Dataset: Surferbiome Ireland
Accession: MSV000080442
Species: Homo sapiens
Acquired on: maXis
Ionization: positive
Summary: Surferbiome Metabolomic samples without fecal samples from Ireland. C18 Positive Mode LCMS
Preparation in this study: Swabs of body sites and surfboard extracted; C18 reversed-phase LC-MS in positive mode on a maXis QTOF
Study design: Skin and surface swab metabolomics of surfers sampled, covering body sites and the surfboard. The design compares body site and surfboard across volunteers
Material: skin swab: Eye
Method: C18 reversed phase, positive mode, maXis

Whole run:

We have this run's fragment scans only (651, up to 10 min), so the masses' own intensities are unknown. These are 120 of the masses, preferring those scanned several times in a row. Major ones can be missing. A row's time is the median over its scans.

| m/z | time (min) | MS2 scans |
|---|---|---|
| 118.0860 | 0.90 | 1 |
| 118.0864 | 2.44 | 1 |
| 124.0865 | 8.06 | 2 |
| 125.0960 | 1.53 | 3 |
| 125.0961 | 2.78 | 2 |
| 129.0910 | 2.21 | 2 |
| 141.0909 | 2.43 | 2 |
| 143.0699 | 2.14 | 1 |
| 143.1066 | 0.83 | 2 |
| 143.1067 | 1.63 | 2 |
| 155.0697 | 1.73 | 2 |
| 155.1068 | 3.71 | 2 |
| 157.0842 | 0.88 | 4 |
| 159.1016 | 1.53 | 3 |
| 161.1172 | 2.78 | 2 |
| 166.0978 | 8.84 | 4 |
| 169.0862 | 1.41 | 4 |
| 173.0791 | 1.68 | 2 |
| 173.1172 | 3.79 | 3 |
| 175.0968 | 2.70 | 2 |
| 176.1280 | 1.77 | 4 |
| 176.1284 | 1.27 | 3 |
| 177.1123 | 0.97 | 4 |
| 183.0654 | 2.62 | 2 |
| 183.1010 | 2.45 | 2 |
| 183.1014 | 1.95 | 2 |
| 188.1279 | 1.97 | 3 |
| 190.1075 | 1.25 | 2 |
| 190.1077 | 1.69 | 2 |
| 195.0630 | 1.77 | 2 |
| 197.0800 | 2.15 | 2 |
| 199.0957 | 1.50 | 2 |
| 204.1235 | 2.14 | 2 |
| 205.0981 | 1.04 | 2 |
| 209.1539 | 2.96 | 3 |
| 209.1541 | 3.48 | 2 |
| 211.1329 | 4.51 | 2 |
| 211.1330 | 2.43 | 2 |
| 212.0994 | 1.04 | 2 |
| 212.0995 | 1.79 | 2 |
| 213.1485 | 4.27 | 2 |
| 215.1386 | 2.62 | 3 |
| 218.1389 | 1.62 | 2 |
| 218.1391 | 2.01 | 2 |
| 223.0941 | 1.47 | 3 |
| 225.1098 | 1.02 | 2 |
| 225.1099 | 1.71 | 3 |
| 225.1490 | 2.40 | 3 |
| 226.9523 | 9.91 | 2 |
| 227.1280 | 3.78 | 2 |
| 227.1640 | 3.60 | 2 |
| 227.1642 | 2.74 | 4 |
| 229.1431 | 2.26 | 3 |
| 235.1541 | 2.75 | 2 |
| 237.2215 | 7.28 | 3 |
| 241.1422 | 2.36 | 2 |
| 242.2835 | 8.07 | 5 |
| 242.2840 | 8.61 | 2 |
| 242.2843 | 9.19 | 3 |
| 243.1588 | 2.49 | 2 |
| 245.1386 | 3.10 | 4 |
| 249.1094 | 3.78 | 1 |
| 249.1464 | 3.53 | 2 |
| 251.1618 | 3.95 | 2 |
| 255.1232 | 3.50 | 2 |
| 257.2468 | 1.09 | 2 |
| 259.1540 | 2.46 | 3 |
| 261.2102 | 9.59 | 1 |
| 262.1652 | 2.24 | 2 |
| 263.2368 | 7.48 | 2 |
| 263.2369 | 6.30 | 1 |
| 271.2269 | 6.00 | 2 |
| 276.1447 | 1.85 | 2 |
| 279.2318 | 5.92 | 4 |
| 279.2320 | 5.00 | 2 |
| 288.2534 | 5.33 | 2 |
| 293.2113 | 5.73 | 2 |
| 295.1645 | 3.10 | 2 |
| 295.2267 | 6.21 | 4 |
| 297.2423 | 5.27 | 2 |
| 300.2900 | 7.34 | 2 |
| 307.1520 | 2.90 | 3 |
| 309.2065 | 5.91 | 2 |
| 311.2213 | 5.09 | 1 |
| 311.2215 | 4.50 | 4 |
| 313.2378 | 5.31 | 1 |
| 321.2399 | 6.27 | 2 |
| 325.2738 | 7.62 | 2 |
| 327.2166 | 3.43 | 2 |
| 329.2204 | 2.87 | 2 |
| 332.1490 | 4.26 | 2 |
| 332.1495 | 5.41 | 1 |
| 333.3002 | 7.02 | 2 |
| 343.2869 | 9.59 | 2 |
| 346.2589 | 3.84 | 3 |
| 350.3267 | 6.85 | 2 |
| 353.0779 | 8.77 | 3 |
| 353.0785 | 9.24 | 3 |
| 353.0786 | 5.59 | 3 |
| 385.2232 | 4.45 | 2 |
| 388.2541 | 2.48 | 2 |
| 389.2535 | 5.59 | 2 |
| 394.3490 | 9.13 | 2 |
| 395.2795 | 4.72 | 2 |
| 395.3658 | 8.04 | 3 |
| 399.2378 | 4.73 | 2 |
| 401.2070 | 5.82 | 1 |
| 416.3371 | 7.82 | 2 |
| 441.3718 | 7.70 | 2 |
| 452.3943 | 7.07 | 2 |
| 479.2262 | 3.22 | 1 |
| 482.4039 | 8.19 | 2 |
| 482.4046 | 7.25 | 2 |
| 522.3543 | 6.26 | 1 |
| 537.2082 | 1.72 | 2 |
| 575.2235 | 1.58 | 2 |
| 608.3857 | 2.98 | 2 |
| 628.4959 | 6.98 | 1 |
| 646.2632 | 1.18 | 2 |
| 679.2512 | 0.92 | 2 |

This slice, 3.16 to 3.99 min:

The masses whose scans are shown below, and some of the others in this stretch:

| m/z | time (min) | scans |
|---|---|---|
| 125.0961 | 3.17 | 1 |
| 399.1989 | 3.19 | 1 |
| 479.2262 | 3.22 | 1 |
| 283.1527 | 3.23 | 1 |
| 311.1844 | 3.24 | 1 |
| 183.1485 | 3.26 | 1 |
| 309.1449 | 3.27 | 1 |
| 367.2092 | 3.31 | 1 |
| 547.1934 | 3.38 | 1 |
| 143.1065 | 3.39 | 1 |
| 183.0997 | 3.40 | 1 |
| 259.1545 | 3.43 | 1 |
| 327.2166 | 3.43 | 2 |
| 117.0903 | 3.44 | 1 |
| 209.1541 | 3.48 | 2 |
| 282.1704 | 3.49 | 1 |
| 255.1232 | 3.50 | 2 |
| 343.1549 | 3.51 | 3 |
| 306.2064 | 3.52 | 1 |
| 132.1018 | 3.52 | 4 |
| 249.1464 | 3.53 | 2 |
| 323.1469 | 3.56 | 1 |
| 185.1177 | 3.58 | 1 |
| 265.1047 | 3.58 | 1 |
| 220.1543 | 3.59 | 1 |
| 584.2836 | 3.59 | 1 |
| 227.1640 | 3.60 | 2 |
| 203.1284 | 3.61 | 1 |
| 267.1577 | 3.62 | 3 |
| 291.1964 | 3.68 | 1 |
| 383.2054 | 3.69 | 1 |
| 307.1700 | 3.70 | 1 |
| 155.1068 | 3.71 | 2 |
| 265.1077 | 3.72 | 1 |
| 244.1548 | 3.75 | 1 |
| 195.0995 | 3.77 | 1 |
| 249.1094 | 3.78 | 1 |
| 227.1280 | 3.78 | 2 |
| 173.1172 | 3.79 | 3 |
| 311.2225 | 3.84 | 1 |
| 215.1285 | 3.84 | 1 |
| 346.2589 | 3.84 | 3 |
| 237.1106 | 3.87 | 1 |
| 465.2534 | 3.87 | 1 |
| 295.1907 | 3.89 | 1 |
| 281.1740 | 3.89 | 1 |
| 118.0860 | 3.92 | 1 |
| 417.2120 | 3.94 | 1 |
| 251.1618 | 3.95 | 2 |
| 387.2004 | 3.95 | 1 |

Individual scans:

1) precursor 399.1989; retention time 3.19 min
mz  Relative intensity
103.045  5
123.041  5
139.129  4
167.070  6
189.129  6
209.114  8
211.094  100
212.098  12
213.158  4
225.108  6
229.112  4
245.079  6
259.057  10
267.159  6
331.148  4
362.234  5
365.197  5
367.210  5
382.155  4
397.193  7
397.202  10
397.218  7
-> Ion formula probably C18H32NaO8+. This ion alone may not settle the call. Confidence 0.59.
Fragment ions: 267.159 C15H23O4+; 211.094 C9H16NaO4+; 209.114 C10H18NaO3+; 167.070 C9H11O3+

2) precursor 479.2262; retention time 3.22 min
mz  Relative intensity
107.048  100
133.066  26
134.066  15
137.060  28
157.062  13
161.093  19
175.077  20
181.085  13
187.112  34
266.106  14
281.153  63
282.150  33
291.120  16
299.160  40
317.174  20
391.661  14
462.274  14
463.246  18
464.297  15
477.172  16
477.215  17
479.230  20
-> Ion formula probably C25H35O9+.

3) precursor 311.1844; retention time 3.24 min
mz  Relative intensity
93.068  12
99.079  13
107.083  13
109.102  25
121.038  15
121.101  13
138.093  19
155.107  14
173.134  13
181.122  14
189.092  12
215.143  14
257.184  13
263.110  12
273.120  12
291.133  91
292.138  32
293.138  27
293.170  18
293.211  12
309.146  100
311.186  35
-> Ion formula probably C17H27O5+. This spectrum alone may not be enough to confirm it. Some main peaks are unassigned, so the spectrum may be mixed.

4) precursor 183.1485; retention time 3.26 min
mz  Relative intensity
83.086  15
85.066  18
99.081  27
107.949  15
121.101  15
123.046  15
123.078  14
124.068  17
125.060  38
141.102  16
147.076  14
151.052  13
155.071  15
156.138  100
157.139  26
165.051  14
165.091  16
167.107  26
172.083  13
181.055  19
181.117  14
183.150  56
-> Ion formula probably C10H19N2O+. This spectrum alone may not be enough to confirm it. Some main peaks are unassigned, so the spectrum may be mixed.

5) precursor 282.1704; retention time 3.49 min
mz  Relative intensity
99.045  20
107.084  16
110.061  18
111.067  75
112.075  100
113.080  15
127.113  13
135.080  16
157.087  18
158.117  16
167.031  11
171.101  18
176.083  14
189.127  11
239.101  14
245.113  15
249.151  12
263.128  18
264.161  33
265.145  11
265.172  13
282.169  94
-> C15H24NO4+; most likely C15H23NO4 as [M+H]+. No structure assigned. Confidence 0.84.
Chance of each structure for C15H23NO4 [M+H]+: Cycloheximide, CC1CC(C)C(=O)C(C(O)CC2CC(=O)NC(=O)C2)C1 0.45; 11-azaartemisinin, CC1CCC2C(C)C(O)=NC3OC4(C)CCC1C32OO4 0.06; not listed 0.49
Fragment ions: 282.169 precursor; 264.161 C15H22NO3+ loss of H2O; 189.127 C13H17O+ loss of C2H7NO3; 176.083 C11H12O2+•; 171.101 C9H15O3+; 158.117 C8H16NO2+; 157.087 C8H13O3+; 135.080 C9H11O+; 112.075 C6H10NO+; 110.061 C6H8NO+; 99.045 C5H7O2+

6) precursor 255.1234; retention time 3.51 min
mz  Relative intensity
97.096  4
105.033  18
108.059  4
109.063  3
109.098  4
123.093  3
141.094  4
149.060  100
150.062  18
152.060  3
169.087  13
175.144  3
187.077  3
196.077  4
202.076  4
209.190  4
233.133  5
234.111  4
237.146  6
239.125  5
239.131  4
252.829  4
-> Ion formula probably C13H19O5+. Confidence 0.57.
Chance of each structure for C13H18O5 [M+H]+: 2-[2-(2-hydroxyethoxy)ethoxy]ethyl benzoate, O=C(OCCOCCOCCO)c1ccccc1 0.35; not listed 0.65
Fragment ions: 149.060 C9H9O2+; 105.033 C7H5O+

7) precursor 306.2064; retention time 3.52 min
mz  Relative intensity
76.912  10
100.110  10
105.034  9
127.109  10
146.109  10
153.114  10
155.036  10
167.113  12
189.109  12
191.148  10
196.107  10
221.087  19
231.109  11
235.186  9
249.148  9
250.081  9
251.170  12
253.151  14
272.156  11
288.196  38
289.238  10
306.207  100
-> Ion formula probably C18H28NO3+.

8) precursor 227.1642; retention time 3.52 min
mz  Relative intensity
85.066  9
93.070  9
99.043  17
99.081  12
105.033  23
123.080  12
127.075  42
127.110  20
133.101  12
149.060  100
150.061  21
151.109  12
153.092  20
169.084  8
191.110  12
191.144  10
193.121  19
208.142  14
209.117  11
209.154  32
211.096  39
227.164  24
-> Ion formula C13H23O3+; adduct and structure open. This ion alone may not settle the call. Some main peaks are unassigned, so the spectrum may be mixed.

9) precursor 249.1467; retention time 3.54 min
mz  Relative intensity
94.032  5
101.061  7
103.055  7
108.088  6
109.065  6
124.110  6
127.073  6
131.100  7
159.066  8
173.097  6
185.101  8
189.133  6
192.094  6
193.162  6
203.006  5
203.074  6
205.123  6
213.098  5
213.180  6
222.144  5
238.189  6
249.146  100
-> Ion formula probably C13H22NaO3+. A better scan would help confirm this.

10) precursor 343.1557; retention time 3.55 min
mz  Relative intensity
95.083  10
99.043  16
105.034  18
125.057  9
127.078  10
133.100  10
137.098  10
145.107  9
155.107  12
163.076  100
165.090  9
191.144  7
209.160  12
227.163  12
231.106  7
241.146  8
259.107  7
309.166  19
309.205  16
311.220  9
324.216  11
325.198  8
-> Tentatively Di(propylene glycol) dibenzoate, CC(COCC(C)OC(=O)c1ccccc1)OC(=O)c1ccccc1 or a related isomer (C20H22O5, [M+H]+). Confidence 0.57.
Chance of each structure for C20H22O5 [M+H]+: Di(propylene glycol) dibenzoate, CC(COCC(C)OC(=O)c1ccccc1)OC(=O)c1ccccc1 0.43; 3-(3-benzoyloxypropoxy)propyl benzoate, O=C(OCCCOCCCOC(=O)c1ccccc1)c1ccccc1 0.12; 2-(2-benzoyloxypropoxy)propyl benzoate, CC(COC(=O)c1ccccc1)OCC(C)OC(=O)c1ccccc1 0.04; not listed 0.41
Fragment ions: 165.090 C10H13O2+; 163.076 C10H11O2+; 155.107 C9H15O2+; 133.100 C10H13+; 105.034 C7H5O+

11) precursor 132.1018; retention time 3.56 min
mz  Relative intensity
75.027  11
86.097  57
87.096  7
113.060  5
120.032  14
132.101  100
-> C6H14NO2+; most likely C6H13NO2 as [M+H]+. No structure assigned. Confidence 0.86. Class: Carboxylic acids and derivatives.
Chance of each structure for C6H13NO2 [M+H]+: Leucine, CC(C)CC(N)C(=O)O 0.26; Isoleucine, CCC(C)C(N)C(=O)O 0.04; not listed 0.70
Fragment ions: 132.101 precursor; 86.097 C5H12N+ loss of CH2O2

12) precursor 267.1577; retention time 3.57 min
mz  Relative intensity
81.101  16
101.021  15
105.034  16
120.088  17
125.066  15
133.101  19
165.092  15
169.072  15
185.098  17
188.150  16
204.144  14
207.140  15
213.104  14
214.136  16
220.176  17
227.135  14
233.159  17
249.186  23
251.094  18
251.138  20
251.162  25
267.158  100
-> Ion formula probably C15H23O4+. A better scan would help confirm this. Some main peaks are unassigned, so the spectrum may be mixed.

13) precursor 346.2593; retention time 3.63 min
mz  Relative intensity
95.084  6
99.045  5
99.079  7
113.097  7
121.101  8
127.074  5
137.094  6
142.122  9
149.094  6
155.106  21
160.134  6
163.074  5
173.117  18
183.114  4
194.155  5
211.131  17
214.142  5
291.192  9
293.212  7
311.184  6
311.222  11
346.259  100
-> Ion formula probably C18H36NO5+.

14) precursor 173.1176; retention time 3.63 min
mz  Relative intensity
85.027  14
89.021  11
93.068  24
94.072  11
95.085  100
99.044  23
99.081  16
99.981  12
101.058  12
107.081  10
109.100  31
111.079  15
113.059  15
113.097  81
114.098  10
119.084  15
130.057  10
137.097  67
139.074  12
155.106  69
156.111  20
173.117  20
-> C9H17O3+; most likely C9H16O3 as [M+H]+. No structure assigned. A better scan would help confirm this. Confidence 0.77.
Fragment ions: 173.117 precursor; 155.106 C9H15O2+ loss of H2O; 113.097 C7H13O+ loss of C2H4O2; 113.059 C6H9O2+ loss of C3H8O; 99.081 C6H11O+ loss of C3H6O2; 99.044 C5H7O2+ loss of C4H10O; 95.085 C7H11+ loss of C2H6O3

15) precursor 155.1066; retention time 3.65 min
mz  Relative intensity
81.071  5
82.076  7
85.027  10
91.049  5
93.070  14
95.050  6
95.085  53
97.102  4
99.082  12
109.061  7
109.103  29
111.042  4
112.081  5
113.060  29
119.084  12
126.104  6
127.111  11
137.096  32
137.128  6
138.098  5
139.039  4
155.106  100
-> C9H15O2+; most likely C9H14O2 as [M+H]+. No structure assigned. Confidence 0.86.
Fragment ions: 155.106 precursor; 137.096 C9H13O+ loss of H2O; 127.111 C8H15O+ loss of CO; 113.060 C6H9O2+ loss of C3H6; 97.102 C7H13+ loss of C2H2O2; 95.085 C7H11+ loss of C2H4O2; 93.070 C7H9+ loss of C2H6O2; 81.071 C6H9+ loss of C3H6O2

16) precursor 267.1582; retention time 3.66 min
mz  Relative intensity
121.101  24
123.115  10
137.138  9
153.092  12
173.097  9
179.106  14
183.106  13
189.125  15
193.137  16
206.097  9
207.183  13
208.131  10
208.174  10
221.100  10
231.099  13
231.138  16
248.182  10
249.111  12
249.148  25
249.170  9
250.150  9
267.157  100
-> Ion formula probably C15H23O4+. A better scan would help confirm this.

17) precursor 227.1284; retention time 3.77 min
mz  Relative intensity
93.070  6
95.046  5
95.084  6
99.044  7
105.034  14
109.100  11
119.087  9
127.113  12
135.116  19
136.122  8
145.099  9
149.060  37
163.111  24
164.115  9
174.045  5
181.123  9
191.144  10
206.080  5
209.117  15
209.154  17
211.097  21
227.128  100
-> Ion formula C12H19O4+; adduct and structure open. A better scan would help confirm this.

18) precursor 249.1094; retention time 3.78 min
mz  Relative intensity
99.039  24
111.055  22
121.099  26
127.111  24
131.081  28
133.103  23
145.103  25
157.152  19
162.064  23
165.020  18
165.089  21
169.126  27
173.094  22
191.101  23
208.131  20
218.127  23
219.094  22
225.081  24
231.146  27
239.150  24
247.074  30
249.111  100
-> Ion formula probably C12H18NaO4+. A better scan would help confirm this. Some main peaks are unassigned, so the spectrum may be mixed.

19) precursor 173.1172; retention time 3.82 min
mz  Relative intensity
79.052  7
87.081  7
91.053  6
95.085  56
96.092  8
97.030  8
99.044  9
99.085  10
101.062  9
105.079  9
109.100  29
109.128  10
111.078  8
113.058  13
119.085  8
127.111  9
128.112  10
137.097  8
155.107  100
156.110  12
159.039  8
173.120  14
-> C9H17O3+; most likely C9H16O3 as [M+H]+. No structure assigned. A better scan would help confirm this. Confidence 0.90.
Chance of each structure for C9H16O3 [M+H]+: 4-oxononanoic acid, CCCCCC(=O)CCC(=O)O 0.18; 6-(2-hydroxybutyl)oxan-2-one, CCC(O)CC1CCCC(=O)O1 0.05; not listed 0.77
Fragment ions: 155.107 C9H15O2+ loss of H2O; 137.097 C9H13O+ loss of 2 H2O; 127.111 C8H15O+ loss of CH2O2; 119.085 C9H11+ loss of 3 H2O; 99.044 C5H7O2+ loss of C4H10O; 95.085 C7H11+ loss of C2H6O3; 87.081 C5H11O+ loss of C4H6O2

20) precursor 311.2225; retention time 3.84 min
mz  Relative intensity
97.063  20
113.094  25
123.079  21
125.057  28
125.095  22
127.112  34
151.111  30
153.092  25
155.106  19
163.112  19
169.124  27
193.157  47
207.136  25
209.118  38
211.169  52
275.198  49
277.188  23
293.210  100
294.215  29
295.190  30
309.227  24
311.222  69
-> Ion formula C18H31O4+; adduct and structure open.

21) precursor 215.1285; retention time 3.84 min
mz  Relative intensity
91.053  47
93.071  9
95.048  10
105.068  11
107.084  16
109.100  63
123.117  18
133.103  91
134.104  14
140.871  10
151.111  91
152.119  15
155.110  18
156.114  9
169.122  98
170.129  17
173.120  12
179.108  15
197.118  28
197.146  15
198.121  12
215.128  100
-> Ion formula C11H19O4+; adduct and structure open. A better scan would help confirm this.

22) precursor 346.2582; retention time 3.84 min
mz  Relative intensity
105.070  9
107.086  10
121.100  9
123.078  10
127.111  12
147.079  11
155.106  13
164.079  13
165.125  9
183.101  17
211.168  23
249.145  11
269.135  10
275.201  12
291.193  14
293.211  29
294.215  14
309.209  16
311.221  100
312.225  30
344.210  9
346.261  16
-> Ion formula probably C18H36NO5+. A better scan would help confirm this. Confidence 0.86.
Fragment ions: 346.261 precursor; 311.221 C18H31O4+ loss of H2O + NH3; 293.211 C18H29O3+ loss of 2 H2O + NH3; 275.201 C18H27O2+; 211.168 C13H23O2+; 183.101 C10H15O3+; 155.106 C9H15O2+; 127.111 C8H15O+; 121.100 C9H13+; 107.086 C8H11+; 105.070 C8H9+

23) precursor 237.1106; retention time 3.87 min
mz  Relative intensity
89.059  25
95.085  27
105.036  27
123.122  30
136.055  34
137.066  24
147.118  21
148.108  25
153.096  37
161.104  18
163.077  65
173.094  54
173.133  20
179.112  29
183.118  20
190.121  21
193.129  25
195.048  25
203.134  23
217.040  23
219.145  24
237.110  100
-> Ion formula probably C11H18NaO4+. This ion alone may not settle the call.

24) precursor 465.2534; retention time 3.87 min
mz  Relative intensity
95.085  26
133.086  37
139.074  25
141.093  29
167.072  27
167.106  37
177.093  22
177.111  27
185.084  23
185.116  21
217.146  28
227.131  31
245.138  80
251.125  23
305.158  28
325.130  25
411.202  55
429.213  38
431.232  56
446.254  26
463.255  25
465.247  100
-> Low-mass fragments fit 133.086 C6H13O3+, 95.085 C7H11+. Often a marker: 133.086 (polyethylene glycol unit); isomers are possible.

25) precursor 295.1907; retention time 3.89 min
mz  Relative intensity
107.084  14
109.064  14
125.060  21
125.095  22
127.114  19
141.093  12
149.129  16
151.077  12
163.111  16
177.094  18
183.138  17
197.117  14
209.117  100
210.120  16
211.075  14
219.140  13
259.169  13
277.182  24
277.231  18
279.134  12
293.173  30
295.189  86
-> Ion formula C17H27O4+; adduct and structure open. A better scan would help confirm this.

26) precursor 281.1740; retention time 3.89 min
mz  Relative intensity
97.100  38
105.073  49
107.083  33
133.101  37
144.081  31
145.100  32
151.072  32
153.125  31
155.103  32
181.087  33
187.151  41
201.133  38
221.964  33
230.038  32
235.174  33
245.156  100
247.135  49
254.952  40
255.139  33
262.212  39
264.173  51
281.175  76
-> Ion formula probably C16H25O4+. Some main peaks are unassigned, so the spectrum may be mixed.

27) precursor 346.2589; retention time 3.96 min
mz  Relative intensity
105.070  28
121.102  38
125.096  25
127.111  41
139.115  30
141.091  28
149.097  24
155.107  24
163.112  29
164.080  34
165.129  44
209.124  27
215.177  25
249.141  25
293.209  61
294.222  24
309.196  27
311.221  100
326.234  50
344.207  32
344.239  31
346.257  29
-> Ion formula probably C18H36NO5+.

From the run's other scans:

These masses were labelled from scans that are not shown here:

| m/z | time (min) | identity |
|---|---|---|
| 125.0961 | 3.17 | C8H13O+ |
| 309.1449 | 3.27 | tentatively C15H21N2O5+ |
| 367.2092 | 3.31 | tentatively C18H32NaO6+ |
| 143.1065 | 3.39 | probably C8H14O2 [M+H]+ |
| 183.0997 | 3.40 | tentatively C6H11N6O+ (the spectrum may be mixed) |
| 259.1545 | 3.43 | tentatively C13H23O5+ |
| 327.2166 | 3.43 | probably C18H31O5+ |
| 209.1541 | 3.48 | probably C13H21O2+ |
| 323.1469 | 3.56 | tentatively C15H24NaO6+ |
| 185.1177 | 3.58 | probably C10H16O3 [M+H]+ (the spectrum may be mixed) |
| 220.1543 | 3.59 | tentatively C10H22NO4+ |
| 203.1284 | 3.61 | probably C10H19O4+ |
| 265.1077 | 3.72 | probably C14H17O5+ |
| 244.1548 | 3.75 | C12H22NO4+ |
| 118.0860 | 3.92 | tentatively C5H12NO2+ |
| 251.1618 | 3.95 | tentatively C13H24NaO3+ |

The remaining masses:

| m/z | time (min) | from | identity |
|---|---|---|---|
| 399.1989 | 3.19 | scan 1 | tentatively C18H32NaO8+ |
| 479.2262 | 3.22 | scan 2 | tentatively C25H35O9+ |
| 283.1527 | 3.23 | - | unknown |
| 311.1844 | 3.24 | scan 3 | tentatively C17H27O5+ (the spectrum may be mixed) |
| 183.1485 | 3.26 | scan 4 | tentatively C10H19N2O+ (the spectrum may be mixed) |
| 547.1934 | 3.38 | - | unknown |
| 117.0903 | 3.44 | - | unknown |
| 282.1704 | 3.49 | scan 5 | probably C15H23NO4 [M+H]+ |
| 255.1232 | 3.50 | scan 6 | tentatively C13H19O5+ |
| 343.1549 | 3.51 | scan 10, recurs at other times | tentatively Di(propylene glycol) dibenzoate or an isomer, C20H22O5 [M+H]+, usually a lab contaminant (perhaps background, or a peak's tail) |
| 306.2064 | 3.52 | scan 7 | tentatively C18H28NO3+ |
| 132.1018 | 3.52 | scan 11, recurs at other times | probably C6H13NO2 [M+H]+ (perhaps background, or a peak's tail) |
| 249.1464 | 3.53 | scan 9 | tentatively C13H22NaO3+ |
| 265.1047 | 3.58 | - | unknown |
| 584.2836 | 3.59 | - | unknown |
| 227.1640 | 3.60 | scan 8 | probably C13H23O3+ (the spectrum may be mixed) |
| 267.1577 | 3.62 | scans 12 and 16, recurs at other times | tentatively C15H23O4+ (the spectrum may be mixed) (perhaps background, or a peak's tail) |
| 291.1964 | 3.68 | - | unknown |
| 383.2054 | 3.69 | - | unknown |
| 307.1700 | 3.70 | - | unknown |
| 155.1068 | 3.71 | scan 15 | probably C9H14O2 [M+H]+ |
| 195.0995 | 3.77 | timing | probably [M+Na]+ of the molecule that gives 173.1172 (C9H16O3) |
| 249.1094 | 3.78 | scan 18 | tentatively C12H18NaO4+ (the spectrum may be mixed) |
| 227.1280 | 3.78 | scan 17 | probably C12H19O4+ |
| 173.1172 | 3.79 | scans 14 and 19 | probably C9H16O3 [M+H]+ |
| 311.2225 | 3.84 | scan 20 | probably C18H31O4+ |
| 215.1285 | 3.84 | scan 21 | probably C11H19O4+ |
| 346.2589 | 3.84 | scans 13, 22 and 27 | tentatively C18H36NO5+ |
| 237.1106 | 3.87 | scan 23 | tentatively C11H18NaO4+ |
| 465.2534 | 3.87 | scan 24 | unknown |
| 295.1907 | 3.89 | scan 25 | probably C17H27O4+ |
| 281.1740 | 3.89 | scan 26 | tentatively C16H25O4+ (the spectrum may be mixed) |
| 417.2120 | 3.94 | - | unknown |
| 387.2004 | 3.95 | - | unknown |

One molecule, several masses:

- At 3.79 min, 2 masses probably come from one molecule, C9H16O3: 173.1172 [M+H]+ and 195.0995 [M+Na]+.